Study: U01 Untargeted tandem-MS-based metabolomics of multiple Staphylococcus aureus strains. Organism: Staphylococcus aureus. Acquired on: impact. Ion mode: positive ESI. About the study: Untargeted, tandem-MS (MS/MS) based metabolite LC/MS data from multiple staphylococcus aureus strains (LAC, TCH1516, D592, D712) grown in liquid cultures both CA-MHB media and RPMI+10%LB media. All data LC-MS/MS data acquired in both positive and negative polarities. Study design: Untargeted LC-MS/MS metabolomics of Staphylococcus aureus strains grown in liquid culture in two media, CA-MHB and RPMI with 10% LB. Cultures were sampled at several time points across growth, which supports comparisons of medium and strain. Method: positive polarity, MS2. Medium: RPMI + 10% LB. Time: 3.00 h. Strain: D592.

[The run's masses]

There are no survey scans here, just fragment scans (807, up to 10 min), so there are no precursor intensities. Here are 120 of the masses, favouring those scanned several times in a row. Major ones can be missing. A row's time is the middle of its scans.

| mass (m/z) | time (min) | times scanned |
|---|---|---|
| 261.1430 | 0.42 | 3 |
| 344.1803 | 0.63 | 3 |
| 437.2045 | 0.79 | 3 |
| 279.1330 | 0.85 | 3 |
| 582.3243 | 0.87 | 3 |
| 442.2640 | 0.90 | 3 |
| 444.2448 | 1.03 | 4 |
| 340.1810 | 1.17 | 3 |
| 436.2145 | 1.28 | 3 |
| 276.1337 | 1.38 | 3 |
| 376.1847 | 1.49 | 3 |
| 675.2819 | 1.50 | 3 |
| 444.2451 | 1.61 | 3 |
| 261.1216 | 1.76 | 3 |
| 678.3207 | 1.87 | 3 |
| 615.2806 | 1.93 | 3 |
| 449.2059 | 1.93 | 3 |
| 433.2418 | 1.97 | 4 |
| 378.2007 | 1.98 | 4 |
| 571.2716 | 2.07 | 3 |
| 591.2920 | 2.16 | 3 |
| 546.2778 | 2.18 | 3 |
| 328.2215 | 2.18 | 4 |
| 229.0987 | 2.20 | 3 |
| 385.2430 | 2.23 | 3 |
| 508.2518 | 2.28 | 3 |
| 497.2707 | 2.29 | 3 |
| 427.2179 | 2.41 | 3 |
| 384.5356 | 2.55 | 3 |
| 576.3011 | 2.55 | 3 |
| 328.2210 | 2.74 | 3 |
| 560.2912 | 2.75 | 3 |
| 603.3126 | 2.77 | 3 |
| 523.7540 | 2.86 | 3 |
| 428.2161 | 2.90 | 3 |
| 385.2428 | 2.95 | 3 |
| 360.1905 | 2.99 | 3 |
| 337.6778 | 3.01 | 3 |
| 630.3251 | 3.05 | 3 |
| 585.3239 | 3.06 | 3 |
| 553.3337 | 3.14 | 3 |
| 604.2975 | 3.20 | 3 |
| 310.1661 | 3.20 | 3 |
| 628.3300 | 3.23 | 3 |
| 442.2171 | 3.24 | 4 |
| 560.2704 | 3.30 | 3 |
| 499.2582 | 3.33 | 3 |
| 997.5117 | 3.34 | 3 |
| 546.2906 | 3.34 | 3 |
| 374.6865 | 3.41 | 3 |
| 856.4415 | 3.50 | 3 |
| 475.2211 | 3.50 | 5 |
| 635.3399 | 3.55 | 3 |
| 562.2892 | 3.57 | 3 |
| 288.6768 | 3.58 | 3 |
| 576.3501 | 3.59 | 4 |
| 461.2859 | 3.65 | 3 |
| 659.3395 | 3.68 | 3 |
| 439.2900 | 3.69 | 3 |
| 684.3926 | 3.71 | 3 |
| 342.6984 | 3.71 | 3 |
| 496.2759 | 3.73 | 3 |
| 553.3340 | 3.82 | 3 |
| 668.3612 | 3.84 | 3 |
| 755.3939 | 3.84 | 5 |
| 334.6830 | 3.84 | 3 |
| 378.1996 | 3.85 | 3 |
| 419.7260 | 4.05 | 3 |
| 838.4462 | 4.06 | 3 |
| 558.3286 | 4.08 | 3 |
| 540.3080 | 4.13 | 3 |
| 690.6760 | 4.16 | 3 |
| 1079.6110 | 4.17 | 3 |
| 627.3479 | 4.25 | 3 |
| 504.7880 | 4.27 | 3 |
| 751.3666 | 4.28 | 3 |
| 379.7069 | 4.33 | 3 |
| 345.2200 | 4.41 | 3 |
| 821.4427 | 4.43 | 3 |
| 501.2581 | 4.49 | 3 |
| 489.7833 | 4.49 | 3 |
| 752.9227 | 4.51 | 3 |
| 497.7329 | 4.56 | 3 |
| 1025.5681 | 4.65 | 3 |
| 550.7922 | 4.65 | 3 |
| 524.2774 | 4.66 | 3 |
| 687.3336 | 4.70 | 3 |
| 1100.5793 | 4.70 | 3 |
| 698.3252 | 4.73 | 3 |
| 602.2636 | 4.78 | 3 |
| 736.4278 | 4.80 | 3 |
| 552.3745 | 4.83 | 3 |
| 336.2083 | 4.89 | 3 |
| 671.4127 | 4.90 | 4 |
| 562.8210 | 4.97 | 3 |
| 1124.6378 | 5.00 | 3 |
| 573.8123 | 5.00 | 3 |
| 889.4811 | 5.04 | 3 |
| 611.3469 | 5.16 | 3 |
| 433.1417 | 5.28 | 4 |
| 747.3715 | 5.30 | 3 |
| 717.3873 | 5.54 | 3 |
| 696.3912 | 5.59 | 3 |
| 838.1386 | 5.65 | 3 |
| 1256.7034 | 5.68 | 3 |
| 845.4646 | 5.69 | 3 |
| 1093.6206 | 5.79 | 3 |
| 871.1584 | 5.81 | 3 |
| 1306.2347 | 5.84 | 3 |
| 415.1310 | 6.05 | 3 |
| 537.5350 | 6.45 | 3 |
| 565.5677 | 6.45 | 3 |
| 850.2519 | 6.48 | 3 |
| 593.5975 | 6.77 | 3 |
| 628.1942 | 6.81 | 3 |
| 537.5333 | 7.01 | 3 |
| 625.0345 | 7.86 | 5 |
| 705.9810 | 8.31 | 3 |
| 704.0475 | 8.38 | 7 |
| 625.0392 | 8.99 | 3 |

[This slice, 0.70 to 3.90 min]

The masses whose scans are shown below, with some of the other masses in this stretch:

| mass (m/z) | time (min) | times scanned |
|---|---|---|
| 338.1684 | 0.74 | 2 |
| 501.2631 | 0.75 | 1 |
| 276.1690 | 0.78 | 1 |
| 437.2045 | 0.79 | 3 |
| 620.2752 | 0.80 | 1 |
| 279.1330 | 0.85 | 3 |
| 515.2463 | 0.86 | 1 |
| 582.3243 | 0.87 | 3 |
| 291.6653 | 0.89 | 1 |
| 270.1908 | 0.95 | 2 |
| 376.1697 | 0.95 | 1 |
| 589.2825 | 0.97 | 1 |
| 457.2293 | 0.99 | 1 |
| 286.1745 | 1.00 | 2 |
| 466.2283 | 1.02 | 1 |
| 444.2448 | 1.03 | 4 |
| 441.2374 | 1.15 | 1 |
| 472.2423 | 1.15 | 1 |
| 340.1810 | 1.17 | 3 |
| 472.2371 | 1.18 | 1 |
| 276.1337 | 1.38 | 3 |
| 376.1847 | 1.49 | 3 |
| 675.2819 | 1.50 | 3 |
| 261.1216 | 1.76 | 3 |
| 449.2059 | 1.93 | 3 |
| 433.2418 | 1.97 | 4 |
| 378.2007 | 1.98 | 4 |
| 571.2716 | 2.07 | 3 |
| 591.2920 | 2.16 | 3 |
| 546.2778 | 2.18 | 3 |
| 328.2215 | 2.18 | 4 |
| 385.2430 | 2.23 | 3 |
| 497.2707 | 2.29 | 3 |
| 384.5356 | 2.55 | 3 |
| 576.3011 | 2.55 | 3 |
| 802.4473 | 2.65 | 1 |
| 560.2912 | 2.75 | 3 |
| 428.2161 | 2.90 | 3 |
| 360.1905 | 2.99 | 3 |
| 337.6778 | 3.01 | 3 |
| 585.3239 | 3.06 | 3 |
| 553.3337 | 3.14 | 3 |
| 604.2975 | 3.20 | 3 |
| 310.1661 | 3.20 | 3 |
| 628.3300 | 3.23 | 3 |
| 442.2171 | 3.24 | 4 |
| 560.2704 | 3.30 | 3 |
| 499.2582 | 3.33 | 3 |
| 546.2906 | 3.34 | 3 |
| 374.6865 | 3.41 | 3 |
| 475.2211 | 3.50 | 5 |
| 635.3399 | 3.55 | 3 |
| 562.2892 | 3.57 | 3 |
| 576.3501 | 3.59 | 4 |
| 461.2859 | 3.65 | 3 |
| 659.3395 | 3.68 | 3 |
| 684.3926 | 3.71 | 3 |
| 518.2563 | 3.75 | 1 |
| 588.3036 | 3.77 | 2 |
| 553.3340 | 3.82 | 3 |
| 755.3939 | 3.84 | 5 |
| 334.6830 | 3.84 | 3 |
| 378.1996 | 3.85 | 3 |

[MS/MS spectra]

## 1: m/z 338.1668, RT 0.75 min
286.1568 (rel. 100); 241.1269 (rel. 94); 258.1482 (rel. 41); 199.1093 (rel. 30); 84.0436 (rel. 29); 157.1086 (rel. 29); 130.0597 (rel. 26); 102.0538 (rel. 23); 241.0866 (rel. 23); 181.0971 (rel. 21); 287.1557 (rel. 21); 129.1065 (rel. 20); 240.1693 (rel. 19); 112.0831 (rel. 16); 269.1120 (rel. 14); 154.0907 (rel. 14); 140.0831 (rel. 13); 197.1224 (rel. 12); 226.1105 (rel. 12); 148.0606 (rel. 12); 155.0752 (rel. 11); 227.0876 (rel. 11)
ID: Low-mass fragments fit 102.0538 C4H8NO2+.

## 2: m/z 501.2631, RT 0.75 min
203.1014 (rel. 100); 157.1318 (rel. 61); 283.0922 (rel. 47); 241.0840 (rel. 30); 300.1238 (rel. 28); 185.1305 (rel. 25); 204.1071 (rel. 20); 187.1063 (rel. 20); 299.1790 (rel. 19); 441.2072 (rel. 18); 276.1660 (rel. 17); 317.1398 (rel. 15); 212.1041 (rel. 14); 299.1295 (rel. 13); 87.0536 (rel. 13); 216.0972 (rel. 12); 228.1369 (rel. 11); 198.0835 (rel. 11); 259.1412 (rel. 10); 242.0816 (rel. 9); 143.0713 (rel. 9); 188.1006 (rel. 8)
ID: Likely formula C21H36N6O8 ([M+H]+, ion C21H37N6O8+). Confidence 0.92. Likely class: Polypeptides. A better scan would help confirm this.
Candidates for C21H36N6O8 [M+H]+, with the chance of each:
CC(C)CC(NC(=O)C(C)N)C(=O)NC(CC(N)=O)C(=O)N1CCCC1C(=O)NC(CO)C(=O)O (in silico) (6%)
CCC(C)C(NC(=O)C(C)N)C(=O)NC(CC(N)=O)C(=O)N1CCCC1C(=O)NC(CO)C(=O)O (in silico) (4%)
not listed (90%)

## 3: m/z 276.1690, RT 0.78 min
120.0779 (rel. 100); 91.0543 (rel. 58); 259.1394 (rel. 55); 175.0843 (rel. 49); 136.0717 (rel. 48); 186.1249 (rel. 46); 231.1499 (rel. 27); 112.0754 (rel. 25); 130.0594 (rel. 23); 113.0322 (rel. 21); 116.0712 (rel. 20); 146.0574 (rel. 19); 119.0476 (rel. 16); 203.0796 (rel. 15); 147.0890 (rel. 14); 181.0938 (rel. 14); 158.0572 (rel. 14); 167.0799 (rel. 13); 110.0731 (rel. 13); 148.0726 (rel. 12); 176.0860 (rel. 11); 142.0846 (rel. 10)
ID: Ion formula C15H22N3O2+; adduct and structure open. A better scan would help confirm this.

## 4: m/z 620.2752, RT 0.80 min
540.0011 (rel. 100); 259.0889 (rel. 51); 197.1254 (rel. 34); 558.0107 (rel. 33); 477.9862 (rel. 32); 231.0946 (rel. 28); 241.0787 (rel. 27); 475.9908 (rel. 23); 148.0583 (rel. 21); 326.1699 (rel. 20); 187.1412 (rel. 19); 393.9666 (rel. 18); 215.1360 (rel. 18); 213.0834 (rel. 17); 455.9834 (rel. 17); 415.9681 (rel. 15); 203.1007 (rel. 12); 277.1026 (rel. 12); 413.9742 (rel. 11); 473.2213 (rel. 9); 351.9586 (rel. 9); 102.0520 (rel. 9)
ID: Likely formula C25H41N5O13 ([M+H]+, ion C25H42N5O13+). Confidence 0.98. Likely class: Polypeptides.

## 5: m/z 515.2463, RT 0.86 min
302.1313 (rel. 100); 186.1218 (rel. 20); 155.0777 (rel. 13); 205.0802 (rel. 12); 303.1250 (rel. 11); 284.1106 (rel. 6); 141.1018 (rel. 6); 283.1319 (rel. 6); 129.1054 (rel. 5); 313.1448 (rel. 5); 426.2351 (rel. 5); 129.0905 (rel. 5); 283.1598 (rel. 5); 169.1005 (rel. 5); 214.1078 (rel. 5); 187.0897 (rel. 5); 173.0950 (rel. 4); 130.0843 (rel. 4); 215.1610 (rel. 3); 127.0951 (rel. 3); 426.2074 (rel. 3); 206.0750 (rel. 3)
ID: Likely formula C21H34N6O9 ([M+H]+, ion C21H35N6O9+). Confidence 0.92. Likely class: Carboxylic acids and derivatives. A better scan would help confirm this.
Candidates for C21H34N6O9 [M+H]+, with the chance of each:
CC(C)C(NC(=O)C(N)CC(N)=O)C(=O)N1CCCC1C(=O)NCC(=O)NC(CCC(=O)O)C(=O)O (in silico) (19%)
not listed (81%)

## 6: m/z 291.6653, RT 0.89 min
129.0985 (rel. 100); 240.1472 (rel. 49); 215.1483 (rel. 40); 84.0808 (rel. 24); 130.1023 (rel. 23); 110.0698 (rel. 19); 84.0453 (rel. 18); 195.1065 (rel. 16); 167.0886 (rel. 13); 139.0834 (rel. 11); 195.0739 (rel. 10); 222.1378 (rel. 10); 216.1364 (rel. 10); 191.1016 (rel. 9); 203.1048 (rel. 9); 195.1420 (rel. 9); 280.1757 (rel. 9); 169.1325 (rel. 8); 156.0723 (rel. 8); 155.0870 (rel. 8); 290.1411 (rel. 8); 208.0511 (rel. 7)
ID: Low-mass fragments fit 84.0808 C5H10N+, 84.0453 C4H6NO+. Possible markers: 84.0808 (lysine or pipecolate immonium), 84.0453 (glutamate or glutamine fragment).

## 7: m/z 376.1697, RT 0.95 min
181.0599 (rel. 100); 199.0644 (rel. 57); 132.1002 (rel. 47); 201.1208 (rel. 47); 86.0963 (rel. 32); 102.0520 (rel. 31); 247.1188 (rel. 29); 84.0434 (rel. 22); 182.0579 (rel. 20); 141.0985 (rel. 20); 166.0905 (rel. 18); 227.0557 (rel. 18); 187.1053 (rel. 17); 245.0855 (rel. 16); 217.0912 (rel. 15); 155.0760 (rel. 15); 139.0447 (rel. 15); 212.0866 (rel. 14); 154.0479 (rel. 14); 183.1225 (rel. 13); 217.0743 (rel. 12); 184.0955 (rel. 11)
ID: Likely formula C15H25N3O8 ([M+H]+, ion C15H26N3O8+). A better scan would help confirm this. Confidence 0.87.
Candidates for C15H25N3O8 [M+H]+, with the chance of each:
Asp-Glu-Leu, CC(C)CC(NC(=O)C(CCC(=O)O)NC(=O)C(N)CC(=O)O)C(=O)O (8%)
Asp-Glu-Ile, CCC(C)C(NC(=O)C(CCC(=O)O)NC(=O)C(N)CC(=O)O)C(=O)O (5%)
Glu-Asp-Ile, CCC(C)C(NC(=O)C(CC(=O)O)NC(=O)C(N)CCC(=O)O)C(=O)O (3%)
not listed (84%)

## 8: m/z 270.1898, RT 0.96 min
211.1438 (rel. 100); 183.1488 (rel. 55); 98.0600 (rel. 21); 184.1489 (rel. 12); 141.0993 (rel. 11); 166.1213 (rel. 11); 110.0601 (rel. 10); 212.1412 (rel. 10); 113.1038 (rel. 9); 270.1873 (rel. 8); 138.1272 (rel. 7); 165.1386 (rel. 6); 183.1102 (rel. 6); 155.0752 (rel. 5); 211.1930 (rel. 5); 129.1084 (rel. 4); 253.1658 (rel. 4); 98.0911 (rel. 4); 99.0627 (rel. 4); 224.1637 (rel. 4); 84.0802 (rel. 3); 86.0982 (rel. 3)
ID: Tentatively cyclo(L-Leu-Arg), CC(C)CC1NC(=O)C(CCCNC(=N)N)NC1=O or a related isomer (C12H23N5O2, [M+H]+). Confidence 0.60. Likely class: Carboxylic acids and derivatives.

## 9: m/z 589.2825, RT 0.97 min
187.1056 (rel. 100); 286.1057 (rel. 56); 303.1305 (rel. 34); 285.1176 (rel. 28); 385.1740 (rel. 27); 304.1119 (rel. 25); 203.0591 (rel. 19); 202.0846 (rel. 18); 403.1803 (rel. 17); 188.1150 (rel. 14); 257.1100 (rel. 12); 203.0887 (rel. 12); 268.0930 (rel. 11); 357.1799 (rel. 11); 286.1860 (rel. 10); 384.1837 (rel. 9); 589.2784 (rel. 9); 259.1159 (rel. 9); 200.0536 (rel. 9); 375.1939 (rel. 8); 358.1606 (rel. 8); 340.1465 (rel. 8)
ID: Best ion formula, uncertain: C24H41N6O11+. Confidence 0.55.

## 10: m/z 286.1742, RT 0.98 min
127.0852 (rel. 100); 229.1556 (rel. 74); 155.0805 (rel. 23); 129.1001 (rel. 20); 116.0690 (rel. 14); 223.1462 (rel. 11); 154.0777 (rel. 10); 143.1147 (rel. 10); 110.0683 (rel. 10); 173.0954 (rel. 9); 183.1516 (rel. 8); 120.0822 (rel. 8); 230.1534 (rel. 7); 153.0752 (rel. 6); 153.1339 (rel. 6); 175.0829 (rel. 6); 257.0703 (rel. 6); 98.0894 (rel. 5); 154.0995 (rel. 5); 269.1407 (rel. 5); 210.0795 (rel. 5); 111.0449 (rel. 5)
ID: Best ion formula, uncertain: C13H24N3O4+. Confidence 0.58.
Candidates for C13H23N3O4 [M+H]+, with the chance of each:
Gly-Pro-Ile, CCC(C)C(NC(=O)C1CCCN1C(=O)CN)C(=O)O (19%)
Gly-Pro-Leu, CC(C)CC(NC(=O)C1CCCN1C(=O)CN)C(=O)O (13%)
not listed (68%)

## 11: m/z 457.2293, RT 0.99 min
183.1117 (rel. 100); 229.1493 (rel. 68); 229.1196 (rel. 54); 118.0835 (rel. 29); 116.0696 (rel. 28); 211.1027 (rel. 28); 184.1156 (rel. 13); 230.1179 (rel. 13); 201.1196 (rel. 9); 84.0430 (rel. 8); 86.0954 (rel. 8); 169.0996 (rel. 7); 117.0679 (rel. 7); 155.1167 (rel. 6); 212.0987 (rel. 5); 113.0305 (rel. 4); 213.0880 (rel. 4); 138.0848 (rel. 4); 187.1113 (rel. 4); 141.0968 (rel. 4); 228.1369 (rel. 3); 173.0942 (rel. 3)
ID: Best ion formula, uncertain: C20H33N4O8+. Confidence 0.58.

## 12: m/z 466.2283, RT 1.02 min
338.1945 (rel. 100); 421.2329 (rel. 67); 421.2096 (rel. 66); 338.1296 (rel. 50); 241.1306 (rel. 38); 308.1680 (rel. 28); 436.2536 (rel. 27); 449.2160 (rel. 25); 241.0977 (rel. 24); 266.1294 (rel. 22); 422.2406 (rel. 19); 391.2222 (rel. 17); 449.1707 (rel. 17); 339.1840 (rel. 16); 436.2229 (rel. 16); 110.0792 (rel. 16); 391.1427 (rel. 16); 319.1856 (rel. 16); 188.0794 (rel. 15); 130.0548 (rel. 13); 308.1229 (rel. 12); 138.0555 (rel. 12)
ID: Likely formula C19H33N5O7 ([M+Na]+, ion C19H33N5NaO7+). A better scan would help confirm this. Confidence 0.73.

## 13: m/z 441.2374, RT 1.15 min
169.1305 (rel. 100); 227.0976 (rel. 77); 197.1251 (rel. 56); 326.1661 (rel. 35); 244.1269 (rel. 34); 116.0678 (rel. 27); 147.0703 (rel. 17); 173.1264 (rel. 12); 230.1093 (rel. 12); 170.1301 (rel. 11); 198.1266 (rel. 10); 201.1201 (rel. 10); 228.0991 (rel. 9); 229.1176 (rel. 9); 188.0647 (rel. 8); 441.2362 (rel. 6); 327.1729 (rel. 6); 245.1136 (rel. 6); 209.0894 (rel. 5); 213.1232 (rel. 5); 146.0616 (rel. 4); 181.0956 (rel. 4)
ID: Likely formula C20H32N4O7 ([M+H]+, ion C20H33N4O7+). Confidence 0.96. Likely class: Polypeptides.
Candidates for C20H32N4O7 [M+H]+, with the chance of each:
CC(C)C(NC(=O)C1CCCN1)C(=O)NC(CCC(=O)O)C(=O)N1CCCC1C(=O)O (in silico) (22%)
not listed (78%)

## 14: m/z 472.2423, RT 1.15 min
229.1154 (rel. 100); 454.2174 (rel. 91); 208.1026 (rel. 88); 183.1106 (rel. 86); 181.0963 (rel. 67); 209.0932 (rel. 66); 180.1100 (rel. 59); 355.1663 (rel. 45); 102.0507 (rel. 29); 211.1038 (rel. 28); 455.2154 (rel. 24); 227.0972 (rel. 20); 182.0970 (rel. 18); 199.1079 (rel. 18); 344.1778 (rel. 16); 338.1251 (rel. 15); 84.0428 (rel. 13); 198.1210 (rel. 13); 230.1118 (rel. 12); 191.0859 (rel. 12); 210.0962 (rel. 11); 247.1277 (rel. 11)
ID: Likely formula C20H33N5O8 ([M+H]+, ion C20H34N5O8+). Confidence 0.91.
Candidates for C20H33N5O8 [M+H]+, with the chance of each:
CC(C)C(NC(=O)C(CCC(=O)O)NC(=O)C1CCCN1C(=O)C(N)CCC(N)=O)C(=O)O (in silico) (12%)
not listed (88%)

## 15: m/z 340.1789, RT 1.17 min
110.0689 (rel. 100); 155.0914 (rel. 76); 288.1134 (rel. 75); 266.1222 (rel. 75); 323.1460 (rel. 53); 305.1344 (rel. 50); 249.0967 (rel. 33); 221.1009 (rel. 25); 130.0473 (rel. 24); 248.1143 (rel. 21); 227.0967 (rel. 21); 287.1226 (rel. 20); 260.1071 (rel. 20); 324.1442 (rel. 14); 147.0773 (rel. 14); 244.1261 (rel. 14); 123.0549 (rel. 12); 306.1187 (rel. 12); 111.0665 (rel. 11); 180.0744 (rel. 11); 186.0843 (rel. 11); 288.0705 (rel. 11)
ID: Reads as metal adduct ion. Confidence 0.62.

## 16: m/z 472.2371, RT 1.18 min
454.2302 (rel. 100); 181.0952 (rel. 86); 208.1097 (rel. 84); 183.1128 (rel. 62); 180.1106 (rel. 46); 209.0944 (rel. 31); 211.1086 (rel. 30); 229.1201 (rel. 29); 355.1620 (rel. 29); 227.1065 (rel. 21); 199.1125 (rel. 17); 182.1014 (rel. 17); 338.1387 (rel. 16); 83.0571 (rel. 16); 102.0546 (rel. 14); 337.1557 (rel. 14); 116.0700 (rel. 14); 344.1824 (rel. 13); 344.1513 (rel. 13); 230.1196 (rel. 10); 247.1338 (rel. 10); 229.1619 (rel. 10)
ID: Best ion formula, uncertain: C20H34N5O8+. Confidence 0.72.
Candidates for C20H33N5O8 [M+H]+, with the chance of each:
CC(C)C(NC(=O)C(CCC(=O)O)NC(=O)C1CCCN1C(=O)C(N)CCC(N)=O)C(=O)O (in silico) (13%)
CC(C)C(NC(=O)C(CCC(=O)O)NC(=O)C(CCC(N)=O)NC(=O)C1CCCN1)C(=O)O (in silico) (3%)
not listed (84%)

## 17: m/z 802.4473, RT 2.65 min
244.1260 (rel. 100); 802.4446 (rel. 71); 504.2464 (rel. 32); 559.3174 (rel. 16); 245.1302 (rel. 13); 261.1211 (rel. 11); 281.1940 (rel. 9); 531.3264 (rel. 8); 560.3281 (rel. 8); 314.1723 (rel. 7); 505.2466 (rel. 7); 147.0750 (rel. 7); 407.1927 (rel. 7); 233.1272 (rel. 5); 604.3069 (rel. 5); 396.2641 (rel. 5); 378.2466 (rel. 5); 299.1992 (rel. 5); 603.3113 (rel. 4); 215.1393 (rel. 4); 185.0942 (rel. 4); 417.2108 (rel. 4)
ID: Likely formula C38H59N9O10 ([M+H]+, ion C38H60N9O10+). Confidence 0.94. Likely class: Carboxylic acids and derivatives.
Candidates for C38H59N9O10 [M+H]+, with the chance of each:
CC(NC(=O)C(N)CCCCN)C(=O)NC(C(=O)N1CCCC1C(=O)NC(Cc1ccc(O)cc1)C(=O)N1CCCC1C(=O)NC(CCC(N)=O)C(=O)O)C(C)C (52%)
CC(N)C(=O)NC(CCCCN)C(=O)NC(C(=O)N1CCCC1C(=O)NC(Cc1ccc(O)cc1)C(=O)N1CCCC1C(=O)NC(CCC(N)=O)C(=O)O)C(C)C (in silico) (4%)
not listed (44%)

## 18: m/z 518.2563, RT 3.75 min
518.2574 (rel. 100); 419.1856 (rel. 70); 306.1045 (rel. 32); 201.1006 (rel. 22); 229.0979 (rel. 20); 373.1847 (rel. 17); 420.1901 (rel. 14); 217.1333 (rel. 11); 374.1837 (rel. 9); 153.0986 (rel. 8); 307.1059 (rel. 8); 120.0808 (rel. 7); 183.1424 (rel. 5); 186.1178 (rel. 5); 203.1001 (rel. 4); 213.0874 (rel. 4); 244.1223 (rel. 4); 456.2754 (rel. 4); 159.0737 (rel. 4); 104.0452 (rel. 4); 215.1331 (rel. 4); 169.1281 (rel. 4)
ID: Likely formula C23H37N5O7 ([M+Na]+, ion C23H37N5NaO7+). Confidence 0.92. Likely class: Polypeptides. Another ion of the same compound would help confirm this.

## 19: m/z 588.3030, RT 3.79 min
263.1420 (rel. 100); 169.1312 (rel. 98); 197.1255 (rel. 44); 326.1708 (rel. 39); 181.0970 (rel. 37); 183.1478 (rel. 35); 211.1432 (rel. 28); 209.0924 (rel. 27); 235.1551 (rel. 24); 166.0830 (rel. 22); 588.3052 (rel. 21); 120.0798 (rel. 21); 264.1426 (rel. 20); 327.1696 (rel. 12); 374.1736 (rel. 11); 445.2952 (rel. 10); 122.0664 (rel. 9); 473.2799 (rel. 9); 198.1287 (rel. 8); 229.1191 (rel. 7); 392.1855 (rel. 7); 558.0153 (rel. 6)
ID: [M+H]+ of C29H41N5O8; probably CC(C)C(NC(=O)C1CCCN1)C(=O)NC(CCC(=O)O)C(=O)N1CCCC1C(=O)NC(Cc1ccccc1)C(=O)O or a near isomer. Confidence 0.76. Likely class: Polypeptides.

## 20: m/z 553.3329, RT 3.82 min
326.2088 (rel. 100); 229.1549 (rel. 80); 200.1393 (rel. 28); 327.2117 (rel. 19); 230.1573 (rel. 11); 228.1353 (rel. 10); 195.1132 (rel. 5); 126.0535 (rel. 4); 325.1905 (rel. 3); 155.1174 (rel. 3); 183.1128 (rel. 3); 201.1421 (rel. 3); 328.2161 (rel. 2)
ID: Tentatively CCC(C)C(NC(=O)C(N)CC(N)=O)C(=O)N1CCCC1C(=O)N1CCCC1C(=O)NC(CC(C)C)C(=O)O or a related isomer (C26H44N6O7, [M+H]+). Confidence 0.52. Likely class: Polypeptides.

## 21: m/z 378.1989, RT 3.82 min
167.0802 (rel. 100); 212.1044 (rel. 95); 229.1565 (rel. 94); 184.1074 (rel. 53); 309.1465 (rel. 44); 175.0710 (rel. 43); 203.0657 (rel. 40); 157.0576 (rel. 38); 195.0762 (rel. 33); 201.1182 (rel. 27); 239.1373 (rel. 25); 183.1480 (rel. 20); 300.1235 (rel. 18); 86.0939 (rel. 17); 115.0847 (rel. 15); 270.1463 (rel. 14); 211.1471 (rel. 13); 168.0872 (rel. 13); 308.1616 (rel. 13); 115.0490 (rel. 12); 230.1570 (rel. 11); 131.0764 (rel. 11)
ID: Probably not a sample metabolite as such: magnesium adduct ion, MgC18H30N2O5+. Confidence 0.60.

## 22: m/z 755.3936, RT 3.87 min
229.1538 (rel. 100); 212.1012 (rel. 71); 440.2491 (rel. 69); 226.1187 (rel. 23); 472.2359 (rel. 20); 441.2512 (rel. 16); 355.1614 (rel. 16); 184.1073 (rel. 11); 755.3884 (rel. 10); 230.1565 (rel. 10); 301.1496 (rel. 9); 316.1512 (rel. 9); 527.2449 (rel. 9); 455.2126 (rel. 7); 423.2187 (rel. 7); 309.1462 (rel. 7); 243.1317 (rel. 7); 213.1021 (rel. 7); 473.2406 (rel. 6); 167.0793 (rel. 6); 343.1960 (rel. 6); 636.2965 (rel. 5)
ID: Likely formula C33H54N8O12 ([M+H]+, ion C33H55N8O12+). Confidence 0.80.

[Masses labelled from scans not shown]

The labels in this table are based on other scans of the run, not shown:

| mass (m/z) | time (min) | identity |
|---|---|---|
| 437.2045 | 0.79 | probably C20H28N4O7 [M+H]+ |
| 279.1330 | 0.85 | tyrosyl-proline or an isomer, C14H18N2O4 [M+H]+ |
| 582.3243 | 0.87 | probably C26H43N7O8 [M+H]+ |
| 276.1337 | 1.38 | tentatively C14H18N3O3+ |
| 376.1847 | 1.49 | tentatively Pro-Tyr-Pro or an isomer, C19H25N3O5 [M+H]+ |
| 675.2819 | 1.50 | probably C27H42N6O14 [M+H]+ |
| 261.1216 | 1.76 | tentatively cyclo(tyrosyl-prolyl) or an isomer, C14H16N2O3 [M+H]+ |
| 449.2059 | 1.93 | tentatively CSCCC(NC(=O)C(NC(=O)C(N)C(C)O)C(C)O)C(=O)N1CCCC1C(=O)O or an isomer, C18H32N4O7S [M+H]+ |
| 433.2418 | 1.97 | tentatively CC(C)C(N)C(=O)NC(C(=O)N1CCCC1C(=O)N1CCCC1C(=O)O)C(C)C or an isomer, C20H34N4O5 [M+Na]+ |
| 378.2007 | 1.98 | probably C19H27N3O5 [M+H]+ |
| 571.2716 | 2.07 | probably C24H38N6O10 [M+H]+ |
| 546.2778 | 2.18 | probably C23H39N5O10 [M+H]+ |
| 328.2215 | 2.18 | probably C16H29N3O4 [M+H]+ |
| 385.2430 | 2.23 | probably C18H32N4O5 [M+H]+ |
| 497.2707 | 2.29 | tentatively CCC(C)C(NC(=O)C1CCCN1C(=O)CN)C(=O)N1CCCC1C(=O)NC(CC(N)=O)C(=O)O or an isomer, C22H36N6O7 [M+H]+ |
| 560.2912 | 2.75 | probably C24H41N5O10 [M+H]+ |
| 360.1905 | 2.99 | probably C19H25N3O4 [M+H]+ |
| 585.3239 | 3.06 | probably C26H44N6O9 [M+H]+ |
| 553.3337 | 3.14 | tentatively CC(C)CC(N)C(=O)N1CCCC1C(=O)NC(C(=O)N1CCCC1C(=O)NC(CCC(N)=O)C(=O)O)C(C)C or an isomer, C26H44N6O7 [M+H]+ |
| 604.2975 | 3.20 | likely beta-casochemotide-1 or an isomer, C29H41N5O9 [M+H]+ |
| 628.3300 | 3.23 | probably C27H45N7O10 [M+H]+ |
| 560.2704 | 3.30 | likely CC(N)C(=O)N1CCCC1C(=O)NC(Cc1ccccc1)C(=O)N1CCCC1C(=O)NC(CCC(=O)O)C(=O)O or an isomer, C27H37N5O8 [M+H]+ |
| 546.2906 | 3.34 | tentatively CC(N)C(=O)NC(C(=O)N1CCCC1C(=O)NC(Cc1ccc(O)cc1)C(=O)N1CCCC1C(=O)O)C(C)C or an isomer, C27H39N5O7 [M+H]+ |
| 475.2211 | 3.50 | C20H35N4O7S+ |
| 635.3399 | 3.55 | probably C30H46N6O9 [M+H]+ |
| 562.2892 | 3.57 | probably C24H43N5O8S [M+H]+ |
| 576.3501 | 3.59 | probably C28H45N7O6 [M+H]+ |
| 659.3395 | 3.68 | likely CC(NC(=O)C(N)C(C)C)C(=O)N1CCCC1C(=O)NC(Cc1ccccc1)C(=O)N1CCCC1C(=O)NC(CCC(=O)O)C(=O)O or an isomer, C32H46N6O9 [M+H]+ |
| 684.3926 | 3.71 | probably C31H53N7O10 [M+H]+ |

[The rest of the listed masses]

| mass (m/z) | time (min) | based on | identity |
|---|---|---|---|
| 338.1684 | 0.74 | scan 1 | no label |
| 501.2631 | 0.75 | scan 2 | probably C21H36N6O8 [M+H]+ |
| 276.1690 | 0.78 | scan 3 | probably C15H22N3O2+ |
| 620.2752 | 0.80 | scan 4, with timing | probably C25H41N5O13 [M+H]+, though it may just be [M+K]+ of the molecule that gives 582.3243 (C26H43N7O8) |
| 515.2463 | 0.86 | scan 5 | probably C21H34N6O9 [M+H]+ |
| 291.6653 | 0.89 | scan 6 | no label |
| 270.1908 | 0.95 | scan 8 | tentatively cyclo(L-Leu-Arg) or an isomer, C12H23N5O2 [M+H]+ |
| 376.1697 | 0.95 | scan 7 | probably C15H25N3O8 [M+H]+ |
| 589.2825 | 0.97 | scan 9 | tentatively C24H41N6O11+ |
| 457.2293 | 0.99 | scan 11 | tentatively C20H33N4O8+ |
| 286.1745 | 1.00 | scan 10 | tentatively C13H24N3O4+ |
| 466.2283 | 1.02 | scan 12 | probably C19H33N5O7 [M+Na]+ |
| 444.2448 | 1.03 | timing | probably [M+H]+ of the molecule that gives 466.2283 (C19H33N5O7) |
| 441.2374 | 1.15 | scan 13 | probably C20H32N4O7 [M+H]+ |
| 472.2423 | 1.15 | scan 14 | probably C20H33N5O8 [M+H]+ |
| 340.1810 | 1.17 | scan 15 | probably a metal adduct ion |
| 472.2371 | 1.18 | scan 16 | tentatively C20H34N5O8+ |
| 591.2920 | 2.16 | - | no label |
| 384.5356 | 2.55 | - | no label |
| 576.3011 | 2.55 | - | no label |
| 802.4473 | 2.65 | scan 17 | probably C38H59N9O10 [M+H]+ |
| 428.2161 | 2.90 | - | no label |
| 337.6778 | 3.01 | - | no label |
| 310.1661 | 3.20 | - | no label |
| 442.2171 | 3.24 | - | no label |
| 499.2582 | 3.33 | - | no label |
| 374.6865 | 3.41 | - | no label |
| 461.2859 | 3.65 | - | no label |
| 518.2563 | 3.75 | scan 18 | probably C23H37N5O7 [M+Na]+ |
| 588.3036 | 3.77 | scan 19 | likely CC(C)C(NC(=O)C1CCCN1)C(=O)NC(CCC(=O)O)C(=O)N1CCCC1C(=O)NC(Cc1ccccc1)C(=O)O or an isomer, C29H41N5O8 [M+H]+ |
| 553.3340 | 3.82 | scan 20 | tentatively CCC(C)C(NC(=O)C(N)CC(N)=O)C(=O)N1CCCC1C(=O)N1CCCC1C(=O)NC(CC(C)C)C(=O)O or an isomer, C26H44N6O7 [M+H]+ |
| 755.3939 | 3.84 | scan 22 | probably C33H54N8O12 [M+H]+ |
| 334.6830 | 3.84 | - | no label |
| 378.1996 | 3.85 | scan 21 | probably a magnesium adduct ion |

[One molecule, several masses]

- At 1.02 min, 2 masses probably come from one molecule, C19H33N5O7: 466.2283 [M+Na]+ and 444.2448 [M+H]+.